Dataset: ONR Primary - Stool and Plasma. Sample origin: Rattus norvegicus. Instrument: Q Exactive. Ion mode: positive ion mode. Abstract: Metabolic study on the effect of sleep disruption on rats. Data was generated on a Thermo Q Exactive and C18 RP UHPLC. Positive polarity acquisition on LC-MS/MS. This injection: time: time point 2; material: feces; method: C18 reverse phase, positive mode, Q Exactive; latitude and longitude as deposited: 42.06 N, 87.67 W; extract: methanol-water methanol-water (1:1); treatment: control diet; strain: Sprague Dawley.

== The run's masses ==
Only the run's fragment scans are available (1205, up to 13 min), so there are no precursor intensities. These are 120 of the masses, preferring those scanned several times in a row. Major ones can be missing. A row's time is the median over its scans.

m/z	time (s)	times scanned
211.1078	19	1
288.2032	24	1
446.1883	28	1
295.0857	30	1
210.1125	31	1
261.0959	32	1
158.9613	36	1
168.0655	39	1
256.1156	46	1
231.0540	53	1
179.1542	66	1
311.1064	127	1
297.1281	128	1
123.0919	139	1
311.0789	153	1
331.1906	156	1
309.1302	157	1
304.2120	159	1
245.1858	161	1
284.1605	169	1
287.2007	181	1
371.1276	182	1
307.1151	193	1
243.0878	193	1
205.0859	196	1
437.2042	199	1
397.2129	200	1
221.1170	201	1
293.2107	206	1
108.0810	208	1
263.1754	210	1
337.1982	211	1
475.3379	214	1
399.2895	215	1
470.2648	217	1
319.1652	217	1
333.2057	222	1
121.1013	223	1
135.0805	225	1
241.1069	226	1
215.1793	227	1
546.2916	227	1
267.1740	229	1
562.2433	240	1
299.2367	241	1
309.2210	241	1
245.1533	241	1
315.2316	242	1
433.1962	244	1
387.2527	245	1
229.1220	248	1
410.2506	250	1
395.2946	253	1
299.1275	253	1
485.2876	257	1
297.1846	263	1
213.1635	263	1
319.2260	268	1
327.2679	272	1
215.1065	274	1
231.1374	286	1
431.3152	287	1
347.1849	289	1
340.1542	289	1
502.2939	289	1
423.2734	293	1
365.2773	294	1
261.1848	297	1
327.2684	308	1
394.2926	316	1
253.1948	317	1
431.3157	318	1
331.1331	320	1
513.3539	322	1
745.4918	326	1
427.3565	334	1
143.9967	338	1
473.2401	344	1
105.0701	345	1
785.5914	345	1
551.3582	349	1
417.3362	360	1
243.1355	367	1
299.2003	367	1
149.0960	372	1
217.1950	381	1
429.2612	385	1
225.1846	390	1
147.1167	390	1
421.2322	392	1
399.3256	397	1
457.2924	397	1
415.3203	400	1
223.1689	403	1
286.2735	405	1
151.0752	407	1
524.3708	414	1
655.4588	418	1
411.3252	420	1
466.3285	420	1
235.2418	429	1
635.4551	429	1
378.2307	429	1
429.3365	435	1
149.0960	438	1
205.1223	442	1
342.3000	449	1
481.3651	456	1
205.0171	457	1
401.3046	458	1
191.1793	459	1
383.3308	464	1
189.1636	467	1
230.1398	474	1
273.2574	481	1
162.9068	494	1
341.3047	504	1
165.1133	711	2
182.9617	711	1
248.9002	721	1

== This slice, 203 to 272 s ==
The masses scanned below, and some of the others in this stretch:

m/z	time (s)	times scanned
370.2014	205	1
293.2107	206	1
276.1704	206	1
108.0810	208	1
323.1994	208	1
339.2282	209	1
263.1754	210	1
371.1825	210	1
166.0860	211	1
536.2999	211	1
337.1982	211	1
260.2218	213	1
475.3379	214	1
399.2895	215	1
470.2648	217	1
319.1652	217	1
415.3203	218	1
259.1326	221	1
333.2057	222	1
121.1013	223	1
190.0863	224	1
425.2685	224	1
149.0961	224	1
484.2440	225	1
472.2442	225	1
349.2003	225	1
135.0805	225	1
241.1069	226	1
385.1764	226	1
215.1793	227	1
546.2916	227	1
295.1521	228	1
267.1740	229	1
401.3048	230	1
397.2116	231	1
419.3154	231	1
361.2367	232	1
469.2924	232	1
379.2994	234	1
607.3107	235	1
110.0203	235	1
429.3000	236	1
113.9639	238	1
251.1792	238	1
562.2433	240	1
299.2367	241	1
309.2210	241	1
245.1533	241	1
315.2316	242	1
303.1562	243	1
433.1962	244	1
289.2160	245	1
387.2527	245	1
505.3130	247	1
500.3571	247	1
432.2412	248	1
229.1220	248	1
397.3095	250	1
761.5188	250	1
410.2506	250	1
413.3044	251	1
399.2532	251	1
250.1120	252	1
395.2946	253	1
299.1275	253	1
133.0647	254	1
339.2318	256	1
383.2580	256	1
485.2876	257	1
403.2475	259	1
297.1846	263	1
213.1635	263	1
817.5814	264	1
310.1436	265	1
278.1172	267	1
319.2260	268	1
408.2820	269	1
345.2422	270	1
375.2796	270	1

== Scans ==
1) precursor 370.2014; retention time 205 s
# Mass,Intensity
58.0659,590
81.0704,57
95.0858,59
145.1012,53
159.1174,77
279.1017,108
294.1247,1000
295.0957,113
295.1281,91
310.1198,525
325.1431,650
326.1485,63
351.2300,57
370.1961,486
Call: The ion is C22H28NO4+. Estimated probability 1.00. Likely class: 6,6a-secoaporphines.
Peak formulas, by exact mass:
  58.0659 C3H8N+
  81.0704 C6H9+
  95.0858 C7H11+
  145.1012 C11H13+
  159.1174 C12H15+
  294.1247 C19H18O3+•
  310.1198 C19H18O4+•
  325.1431 C20H21O4+ (loss of C2H7N)
Possible structures (probability):
  7% COc1cc2ccc3c(CCN(C)C)cc(OC)c(OC)c3c2cc1OC as [M+H]+
  6% N-Methylglaucine, COc1cc2c(cc1OC)-c1c(OC)c(OC)cc3c1C(C2)[N+](C)(C)CC3 as [M]+
  4% O,O'-Dimethylmagnoflorine, COc1ccc2c(c1OC)-c1c(OC)c(OC)cc3c1C(C2)[N+](C)(C)CC3 as [M]+
  83% not listed

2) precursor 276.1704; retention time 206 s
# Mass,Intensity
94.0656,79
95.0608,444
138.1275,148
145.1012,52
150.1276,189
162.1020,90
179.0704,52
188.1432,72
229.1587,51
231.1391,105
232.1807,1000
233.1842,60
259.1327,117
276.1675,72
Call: The ion is C15H22N3O2+. Estimated probability 0.95.
Peak formulas, by exact mass:
  94.0656 C6H8N+ (loss of C9H14N2O2)
  95.0608 C5H7N2+ (loss of C10H15NO2)
  138.1275 C9H16N+ (loss of C6H6N2O2)
  145.1012 C11H13+ (loss of C4H9N3O2)
  150.1276 C10H16N+ (loss of C5H6N2O2)
  162.1020 C9H12N3+ (loss of C6H10O2)
  188.1432 C13H18N+ (loss of C2H4N2O2)
  232.1807 C14H22N3+ (loss of CO2)
Possible structures for C15H21N3O2 [M+H]+ (probability):
  12% CCCCCc1cccn1C(Cc1cnc[nH]1)C(=O)O (in silico)
  88% not listed

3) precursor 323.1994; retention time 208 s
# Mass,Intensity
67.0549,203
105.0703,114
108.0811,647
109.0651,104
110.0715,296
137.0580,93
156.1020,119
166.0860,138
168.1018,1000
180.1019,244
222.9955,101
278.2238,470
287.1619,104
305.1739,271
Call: Low-mass fragments fit 110.0715 C5H8N3+, 109.0651 C7H9O+, 108.0811 C7H10N+, 105.0703 C8H9+. Often a marker: 110.0715 (histidine immonium); isomers are possible. No formula scored well. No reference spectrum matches.

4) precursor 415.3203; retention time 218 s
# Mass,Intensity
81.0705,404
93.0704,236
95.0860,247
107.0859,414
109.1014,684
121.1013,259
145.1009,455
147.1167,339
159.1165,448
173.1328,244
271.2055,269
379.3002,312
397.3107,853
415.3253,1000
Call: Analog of 7-Oxocholesterol (CC(C)CCCC(C)C1CCC2C3C(=O)C=C4CC(O)CCC4(C)C3CCC12C); mass difference +13.9793, +O -H2. 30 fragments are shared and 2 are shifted. So [M+H]+ of C27H42O3. The formula is firmer than the structure.
Peak formulas, by exact mass:
  81.0705 C6H9+
  93.0704 C7H9+
  95.0860 C7H11+
  107.0859 C8H11+
  109.1014 C8H13+
  121.1013 C9H13+
  145.1009 C11H13+
  147.1167 C11H15+
  159.1165 C12H15+
  173.1328 C13H17+
  271.2055 C19H27O+ (loss of C8H16O2)
  379.3002 C27H39O+ (loss of 2 H2O)
  397.3107 C27H41O2+ (loss of H2O)
  415.3253 precursor

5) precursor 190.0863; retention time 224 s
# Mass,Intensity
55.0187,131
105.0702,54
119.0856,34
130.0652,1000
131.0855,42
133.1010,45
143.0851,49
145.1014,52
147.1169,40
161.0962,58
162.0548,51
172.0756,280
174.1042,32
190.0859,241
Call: [M+H]+ of C11H11NO2; best candidate, uncertain: Indole-3-propionic acid, O=C(O)CCc1c[nH]c2ccccc12. Estimated probability 0.56. Likely class: Indoles and derivatives.
Peak formulas, by exact mass:
  55.0187 C3H3O+ (loss of C8H9NO)
  105.0702 C8H9+ (loss of C3H3NO2)
  130.0652 C9H8N+ (loss of C2H4O2)
  131.0855 C10H11+ (loss of CHNO2)
  162.0548 C9H8NO2+ (loss of C2H4)
  172.0756 C11H10NO+ (loss of H2O)
  190.0859 precursor
Possible structures for C11H11NO2 [M+H]+ (probability):
  56% Indole-3-propionic acid, O=C(O)CCc1c[nH]c2ccccc12
  44% not listed

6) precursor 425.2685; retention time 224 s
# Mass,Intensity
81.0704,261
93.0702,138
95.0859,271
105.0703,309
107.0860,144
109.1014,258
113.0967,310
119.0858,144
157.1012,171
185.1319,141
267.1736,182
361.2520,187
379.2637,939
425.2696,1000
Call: The ion is C27H37O4+. Estimated probability 0.99.
Peak formulas, by exact mass:
  81.0704 C6H9+
  93.0702 C7H9+
  95.0859 C7H11+
  105.0703 C8H9+
  107.0860 C8H11+
  109.1014 C8H13+
  113.0967 C7H13O+
  119.0858 C9H11+
  157.1012 C12H13+
  185.1319 C14H17+
  361.2520 C26H33O+ (loss of CH2O2 + H2O)
  379.2637 C26H35O2+ (loss of CH2O2)
  425.2696 precursor

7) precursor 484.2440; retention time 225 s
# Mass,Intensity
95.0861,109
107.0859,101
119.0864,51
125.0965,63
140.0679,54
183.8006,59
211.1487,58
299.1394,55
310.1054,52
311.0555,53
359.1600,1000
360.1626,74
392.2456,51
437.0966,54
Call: Best ion formula, uncertain: C26H34N3O6+. This scan alone may not settle the call. Estimated probability 0.73.
Peak formulas, by exact mass:
  95.0861 C7H11+
  107.0859 C8H11+
  119.0864 C9H11+
  125.0965 C8H13O+
  211.1487 C16H19+
  299.1394 C17H19N2O3+ (loss of C9H15NO3)
  311.0555 C17H11O6+ (loss of C9H23N3)
  359.1600 C19H23N2O5+ (loss of C7H11NO)

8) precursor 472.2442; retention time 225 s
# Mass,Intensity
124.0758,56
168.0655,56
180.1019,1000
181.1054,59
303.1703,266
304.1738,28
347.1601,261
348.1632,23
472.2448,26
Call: Ranked ion formulas (unconfirmed): C25H34N3O6+, score 0.52. Top candidate: [M+H]+ of C25H33N3O6. Under C25H34N3O6+: fragment formulas: 347.1601 C18H23N2O5+, 303.1703 C17H23N2O3+, 180.1019 C10H14NO2+, 168.0655 C8H10NO3+, 124.0758 C7H10NO+. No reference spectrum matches.

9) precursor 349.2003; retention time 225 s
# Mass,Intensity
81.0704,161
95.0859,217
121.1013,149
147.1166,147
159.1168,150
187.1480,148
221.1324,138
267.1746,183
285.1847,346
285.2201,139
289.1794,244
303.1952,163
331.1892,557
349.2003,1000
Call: Likely formula C20H28O5 ([M+H]+, ion C20H29O5+). Estimated probability 0.80.
Peak formulas, by exact mass:
  81.0704 C6H9+
  95.0859 C7H11+
  121.1013 C9H13+
  147.1166 C11H15+
  159.1168 C12H15+ (loss of C8H14O5)
  187.1480 C14H19+ (loss of C6H10O5)
  221.1324 C17H17+
  267.1746 C19H23O+
  285.1847 C19H25O2+ (loss of CH2O2 + H2O)
  289.1794 C18H25O3+ (loss of C2H4O2)
  303.1952 C19H27O3+ (loss of CH2O2)
  349.2003 precursor

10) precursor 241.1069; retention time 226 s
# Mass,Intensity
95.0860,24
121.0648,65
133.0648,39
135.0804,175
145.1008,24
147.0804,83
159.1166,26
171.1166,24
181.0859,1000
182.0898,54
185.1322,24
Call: Likely formula C12H16O5 ([M+H]+, ion C12H17O5+). Estimated probability 0.91.
Peak formulas, by exact mass:
  121.0648 C8H9O+ (loss of C4H8O4)
  135.0804 C9H11O+ (loss of C3H6O4)
  147.0804 C10H11O+ (loss of C2H6O4)
  181.0859 C10H13O3+ (loss of C2H4O2)

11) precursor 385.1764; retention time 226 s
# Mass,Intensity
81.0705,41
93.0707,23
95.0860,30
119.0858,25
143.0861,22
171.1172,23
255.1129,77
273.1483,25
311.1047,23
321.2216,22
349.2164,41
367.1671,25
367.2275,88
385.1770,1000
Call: Precursor loses H2O to 367.1671. Low-mass fragments fit 171.1172 C13H15+, 143.0861 C11H11+, 119.0858 C9H11+, 95.0860 C7H11+, 81.0705 C6H9+. No formula scored well. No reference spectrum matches.

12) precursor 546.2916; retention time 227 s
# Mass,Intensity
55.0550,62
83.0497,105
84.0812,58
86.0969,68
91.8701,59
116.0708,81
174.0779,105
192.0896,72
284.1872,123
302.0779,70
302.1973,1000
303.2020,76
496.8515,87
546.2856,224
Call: Low-mass fragments fit 174.0779 C8H8N5+, 116.0708 C5H10NO2+, 86.0969 C5H12N+, 84.0812 C5H10N+, 83.0497 C5H7O+. Ranked ion formulas (unconfirmed): C27H40N5O7+, score 0.17. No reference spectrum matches.

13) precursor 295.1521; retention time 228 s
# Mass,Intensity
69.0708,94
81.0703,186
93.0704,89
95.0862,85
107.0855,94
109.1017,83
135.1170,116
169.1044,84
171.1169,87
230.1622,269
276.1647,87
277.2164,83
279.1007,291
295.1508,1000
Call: Low-mass fragments fit 171.1169 C13H15+, 135.1170 C10H15+, 109.1017 C8H13+, 107.0855 C8H11+, 93.0704 C7H9+, 81.0703 C6H9+. No formula scored well. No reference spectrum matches.

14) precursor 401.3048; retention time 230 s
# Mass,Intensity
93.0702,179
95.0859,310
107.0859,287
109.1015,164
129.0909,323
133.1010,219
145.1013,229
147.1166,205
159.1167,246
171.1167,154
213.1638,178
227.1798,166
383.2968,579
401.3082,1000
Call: Low-mass fragments fit 171.1167 C13H15+, 159.1167 C12H15+, 147.1166 C11H15+, 145.1013 C11H13+, 133.1010 C10H13+, 129.0909 C7H13O2+, 109.1015 C8H13+, 107.0859 C8H11+, 95.0859 C7H11+, 93.0702 C7H9+. No formula scored well. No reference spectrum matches.

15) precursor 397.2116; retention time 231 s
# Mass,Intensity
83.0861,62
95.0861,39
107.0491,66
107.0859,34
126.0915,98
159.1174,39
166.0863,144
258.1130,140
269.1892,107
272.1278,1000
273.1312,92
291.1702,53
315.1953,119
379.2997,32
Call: Ranked ion formulas (unconfirmed): C23H29N2O4+, score 0.67. Top candidate: [M+H]+ of C23H28N2O4. Under C23H29N2O4+: peaks explained: 315.1953 C20H27O3+, 291.1702 C16H23N2O3+, 272.1278 C16H18NO3+, 258.1130 C15H16NO3+, 166.0863 C9H12NO2+, 126.0915 C7H12NO+, 107.0491 C7H7O+, 83.0861 C6H11+. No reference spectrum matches.

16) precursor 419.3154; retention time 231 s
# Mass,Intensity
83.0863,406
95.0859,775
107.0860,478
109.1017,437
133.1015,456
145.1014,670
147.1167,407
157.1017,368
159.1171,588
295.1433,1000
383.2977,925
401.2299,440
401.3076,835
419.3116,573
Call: The ion is C26H43O4+. Estimated probability 1.00. Likely class: Steroids and steroid derivatives.
Peak formulas, by exact mass:
  83.0863 C6H11+
  95.0859 C7H11+
  107.0860 C8H11+
  109.1017 C8H13+
  133.1015 C10H13+
  145.1014 C11H13+
  147.1167 C11H15+
  157.1017 C12H13+
  159.1171 C12H15+
  419.3116 precursor

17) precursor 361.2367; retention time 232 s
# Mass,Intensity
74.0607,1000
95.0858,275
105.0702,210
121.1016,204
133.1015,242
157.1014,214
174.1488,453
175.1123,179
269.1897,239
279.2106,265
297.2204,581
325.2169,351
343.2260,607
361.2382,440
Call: Best ion formula, uncertain: C22H33O4+. Estimated probability 0.69.
Peak formulas, by exact mass:
  95.0858 C7H11+
  105.0702 C8H9+
  121.1016 C9H13+
  133.1015 C10H13+
  157.1014 C12H13+
  175.1123 C12H15O+ (loss of C10H18O3)
  269.1897 C19H25O+ (loss of C3H8O3)
  279.2106 C21H27+
  325.2169 C22H29O2+ (loss of 2 H2O)
  361.2382 precursor
Possible structures for C22H32O4 [M+H]+ (probability):
  6% CC(C(=O)O)C1CCC2C3CCC4CC5CCC4(C)C3(O5)C(=O)CC12C
  5% CC1C(=O)OC2C(O)C3C4CCC5CC6OC6CC5(C)C4CCC3(C)C12
  4% CC1C(=O)OC2CC3C4CC(=O)C5CC(O)CCC5(C)C4CCC3(C)C21 (in silico)
  3% CC(C(=O)O)C1CCC2C3CCC4CC(=O)CCC4(C)C3C(=O)CC12C
  82% not listed

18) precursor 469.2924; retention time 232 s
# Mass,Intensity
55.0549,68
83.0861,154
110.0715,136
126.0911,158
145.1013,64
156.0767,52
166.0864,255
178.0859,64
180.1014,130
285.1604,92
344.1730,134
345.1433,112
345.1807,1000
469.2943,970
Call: The ion is C27H42NaO5+. This ion alone may not settle the call. Some main peaks are unassigned, so the spectrum may be mixed.

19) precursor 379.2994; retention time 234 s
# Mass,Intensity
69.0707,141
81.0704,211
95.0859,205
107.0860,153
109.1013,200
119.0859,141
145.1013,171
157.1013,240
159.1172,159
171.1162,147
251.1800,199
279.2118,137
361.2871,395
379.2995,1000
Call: Low-mass fragments fit 159.1172 C12H15+, 157.1013 C12H13+, 145.1013 C11H13+, 119.0859 C9H11+, 109.1013 C8H13+, 107.0860 C8H11+, 95.0859 C7H11+, 81.0704 C6H9+. No formula scored well. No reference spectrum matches.

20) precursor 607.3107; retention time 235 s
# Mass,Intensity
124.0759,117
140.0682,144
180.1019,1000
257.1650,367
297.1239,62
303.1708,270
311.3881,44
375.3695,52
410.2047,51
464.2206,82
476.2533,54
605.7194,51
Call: Best ion formula, uncertain: C33H43N4O7+. Estimated probability 0.72.
Peak formulas, by exact mass:
  124.0759 C7H10NO+
  180.1019 C10H14NO2+
  257.1650 C16H21N2O+
  297.1239 C17H17N2O3+
  303.1708 C17H23N2O3+

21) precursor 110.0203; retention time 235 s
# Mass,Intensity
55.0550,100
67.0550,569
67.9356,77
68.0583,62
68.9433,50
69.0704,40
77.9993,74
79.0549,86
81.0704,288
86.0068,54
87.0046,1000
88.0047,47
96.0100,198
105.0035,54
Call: Likely inorganic or metal-containing ion. This scan alone may not settle the call. Estimated probability 0.90.

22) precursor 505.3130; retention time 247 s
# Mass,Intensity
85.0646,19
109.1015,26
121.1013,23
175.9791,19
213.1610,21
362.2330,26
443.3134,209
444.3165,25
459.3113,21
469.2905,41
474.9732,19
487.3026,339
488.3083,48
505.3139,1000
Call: The ion is C27H46NaO7+. Estimated probability 0.93.
Peak formulas, by exact mass:
  85.0646 C5H9O+
  109.1015 C8H13+
  121.1013 C9H13+
  443.3134 C26H44NaO4+ (loss of CH2O3)
  487.3026 C27H44NaO6+ (loss of H2O)
  505.3139 precursor

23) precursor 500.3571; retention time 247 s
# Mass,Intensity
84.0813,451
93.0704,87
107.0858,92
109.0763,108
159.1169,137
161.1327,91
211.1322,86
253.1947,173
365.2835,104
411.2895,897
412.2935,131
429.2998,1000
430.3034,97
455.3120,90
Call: The ion is C27H50NO7+. Estimated probability 0.94. Likely class: Steroids and steroid derivatives.
Peak formulas, by exact mass:
  93.0704 C7H9+
  107.0858 C8H11+
  159.1169 C12H15+
  161.1327 C12H17+
  211.1322 C12H19O3+
  253.1947 C19H25+
  365.2835 C26H37O+
  411.2895 C27H39O3+
  429.2998 C27H41O4+

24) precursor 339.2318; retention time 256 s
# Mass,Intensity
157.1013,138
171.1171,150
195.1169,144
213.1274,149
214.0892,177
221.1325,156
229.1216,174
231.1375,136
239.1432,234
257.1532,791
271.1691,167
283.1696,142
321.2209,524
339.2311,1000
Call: Best ion formula, uncertain: C23H31O2+. Estimated probability 0.81.
Peak formulas, by exact mass:
  157.1013 C12H13+ (loss of C11H18O2)
  171.1171 C13H15+ (loss of C10H16O2)
  195.1169 C15H15+ (loss of C8H16O2)
  213.1274 C15H17O+ (loss of C8H14O)
  221.1325 C17H17+ (loss of C6H14O2)
  231.1375 C15H19O2+ (loss of C8H12)
  239.1432 C17H19O+ (loss of C6H12O)
  257.1532 C17H21O2+ (loss of C6H10)
  271.1691 C18H23O2+ (loss of C5H8)
  283.1696 C19H23O2+ (loss of C4H8)
  321.2209 C23H29O+ (loss of H2O)
  339.2311 precursor

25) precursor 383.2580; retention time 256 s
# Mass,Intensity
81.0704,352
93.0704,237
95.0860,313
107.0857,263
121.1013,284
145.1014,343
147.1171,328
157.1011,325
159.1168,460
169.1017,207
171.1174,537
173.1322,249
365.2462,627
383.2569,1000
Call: The ion is C25H35O3+. Estimated probability 0.97.
Peak formulas, by exact mass:
  81.0704 C6H9+
  93.0704 C7H9+
  95.0860 C7H11+
  107.0857 C8H11+
  121.1013 C9H13+
  145.1014 C11H13+
  147.1171 C11H15+
  157.1011 C12H13+
  159.1168 C12H15+
  169.1017 C13H13+
  171.1174 C13H15+
  173.1322 C13H17+
  383.2569 precursor

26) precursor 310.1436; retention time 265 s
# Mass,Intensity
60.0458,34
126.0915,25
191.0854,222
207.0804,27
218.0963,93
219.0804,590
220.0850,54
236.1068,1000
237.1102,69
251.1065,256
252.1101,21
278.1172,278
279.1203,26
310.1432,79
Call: The ion is C19H20NO3+. Estimated probability 1.00.
Peak formulas, by exact mass:
  191.0854 C15H11+ (loss of C4H9NO3)
  218.0963 C16H12N+ (loss of C3H8O3)
  219.0804 C16H11O+ (loss of C3H9NO2)
  236.1068 C16H14NO+ (loss of C3H6O2)
  251.1065 C17H15O2+ (loss of C2H5NO)
  278.1172 C18H16NO2+ (loss of CH4O)
  310.1432 precursor

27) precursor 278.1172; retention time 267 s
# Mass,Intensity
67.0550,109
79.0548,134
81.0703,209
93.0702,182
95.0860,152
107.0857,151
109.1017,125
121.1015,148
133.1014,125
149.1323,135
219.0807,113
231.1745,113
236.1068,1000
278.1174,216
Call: Best ion formula, uncertain: C18H16NO2+. Estimated probability 0.79.
Peak formulas, by exact mass:
  67.0550 C5H7+
  79.0548 C6H7+ (loss of C12H9NO2)
  81.0703 C6H9+ (loss of C12H7NO2)
  93.0702 C7H9+ (loss of C11H7NO2)
  107.0857 C8H11+ (loss of C10H5NO2)
  219.0807 C16H11O+ (loss of C2H5NO)
  236.1068 C16H14NO+ (loss of C2H2O)
  278.1174 precursor

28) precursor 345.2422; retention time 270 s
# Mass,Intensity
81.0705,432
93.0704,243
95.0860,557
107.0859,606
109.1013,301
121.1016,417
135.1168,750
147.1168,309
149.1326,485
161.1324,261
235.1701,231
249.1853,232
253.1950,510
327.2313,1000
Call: Level 3: related to the [M+H-H2O]+ ion of ChenoDeoxyCholic acid, CC(CCC(=O)O)C1CCC2C3C(O)CC4CC(O)CCC4(C)C3CCC12C, with -C2H6 (-30.0470 Da). 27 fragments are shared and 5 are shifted. Ion formula C22H33O3+. The formula is firmer than the structure.
Peak formulas, by exact mass:
  81.0705 C6H9+
  93.0704 C7H9+
  95.0860 C7H11+
  107.0859 C8H11+
  109.1013 C8H13+
  121.1016 C9H13+
  135.1168 C10H15+
  147.1168 C11H15+ (loss of C11H18O3)
  149.1326 C11H17+ (loss of C11H16O3)
  161.1324 C12H17+ (loss of C10H16O3)
  327.2313 C22H31O2+ (loss of H2O)

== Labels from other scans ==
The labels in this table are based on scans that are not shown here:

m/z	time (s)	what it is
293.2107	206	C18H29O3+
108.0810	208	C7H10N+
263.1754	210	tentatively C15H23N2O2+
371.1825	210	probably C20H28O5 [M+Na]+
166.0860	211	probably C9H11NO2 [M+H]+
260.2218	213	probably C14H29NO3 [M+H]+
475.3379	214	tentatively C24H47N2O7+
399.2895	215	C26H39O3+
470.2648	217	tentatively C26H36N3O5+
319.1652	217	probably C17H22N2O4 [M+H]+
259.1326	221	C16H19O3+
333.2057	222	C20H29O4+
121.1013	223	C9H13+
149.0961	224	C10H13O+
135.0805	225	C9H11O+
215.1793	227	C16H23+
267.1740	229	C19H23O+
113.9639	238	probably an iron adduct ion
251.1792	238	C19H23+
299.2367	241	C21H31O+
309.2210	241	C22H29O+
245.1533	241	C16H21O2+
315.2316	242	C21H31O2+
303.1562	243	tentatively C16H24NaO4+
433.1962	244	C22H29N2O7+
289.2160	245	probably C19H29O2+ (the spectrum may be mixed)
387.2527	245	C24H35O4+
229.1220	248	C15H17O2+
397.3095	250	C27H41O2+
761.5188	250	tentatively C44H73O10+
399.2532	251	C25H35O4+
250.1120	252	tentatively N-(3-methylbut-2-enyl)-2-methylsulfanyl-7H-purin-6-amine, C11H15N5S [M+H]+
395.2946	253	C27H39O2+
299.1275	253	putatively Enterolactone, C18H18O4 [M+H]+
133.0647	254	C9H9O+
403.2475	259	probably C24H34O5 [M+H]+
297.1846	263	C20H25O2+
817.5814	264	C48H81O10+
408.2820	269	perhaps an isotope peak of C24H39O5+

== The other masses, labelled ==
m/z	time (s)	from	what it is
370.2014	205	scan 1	C22H28NO4+
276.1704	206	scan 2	C15H22N3O2+
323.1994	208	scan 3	unknown
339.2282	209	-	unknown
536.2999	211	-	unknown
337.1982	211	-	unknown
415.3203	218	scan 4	probably C27H42O3 [M+H]+
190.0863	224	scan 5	tentatively Indole-3-propionic acid, C11H11NO2 [M+H]+
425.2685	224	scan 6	C27H37O4+
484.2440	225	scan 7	tentatively C26H34N3O6+
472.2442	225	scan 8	unknown
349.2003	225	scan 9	probably C20H28O5 [M+H]+
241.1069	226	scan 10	probably C12H16O5 [M+H]+
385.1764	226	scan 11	unknown
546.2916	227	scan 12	unknown
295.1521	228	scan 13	unknown
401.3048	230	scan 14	unknown
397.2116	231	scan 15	unknown
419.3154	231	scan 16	C26H43O4+
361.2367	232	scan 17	tentatively C22H33O4+
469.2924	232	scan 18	probably C27H42NaO5+ (the spectrum may be mixed)
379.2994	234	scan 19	unknown
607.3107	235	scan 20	tentatively C33H43N4O7+
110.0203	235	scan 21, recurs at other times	probably an inorganic or metal-containing ion (perhaps background, or a peak's tail)
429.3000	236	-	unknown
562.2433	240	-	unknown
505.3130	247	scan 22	C27H46NaO7+
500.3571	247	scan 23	C27H50NO7+
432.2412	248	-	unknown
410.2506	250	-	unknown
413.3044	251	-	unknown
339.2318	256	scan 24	tentatively C23H31O2+
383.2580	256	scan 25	C25H35O3+
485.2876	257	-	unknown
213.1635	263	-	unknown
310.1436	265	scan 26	C19H20NO3+
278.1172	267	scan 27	tentatively C18H16NO2+
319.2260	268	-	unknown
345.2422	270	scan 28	C22H33O3+
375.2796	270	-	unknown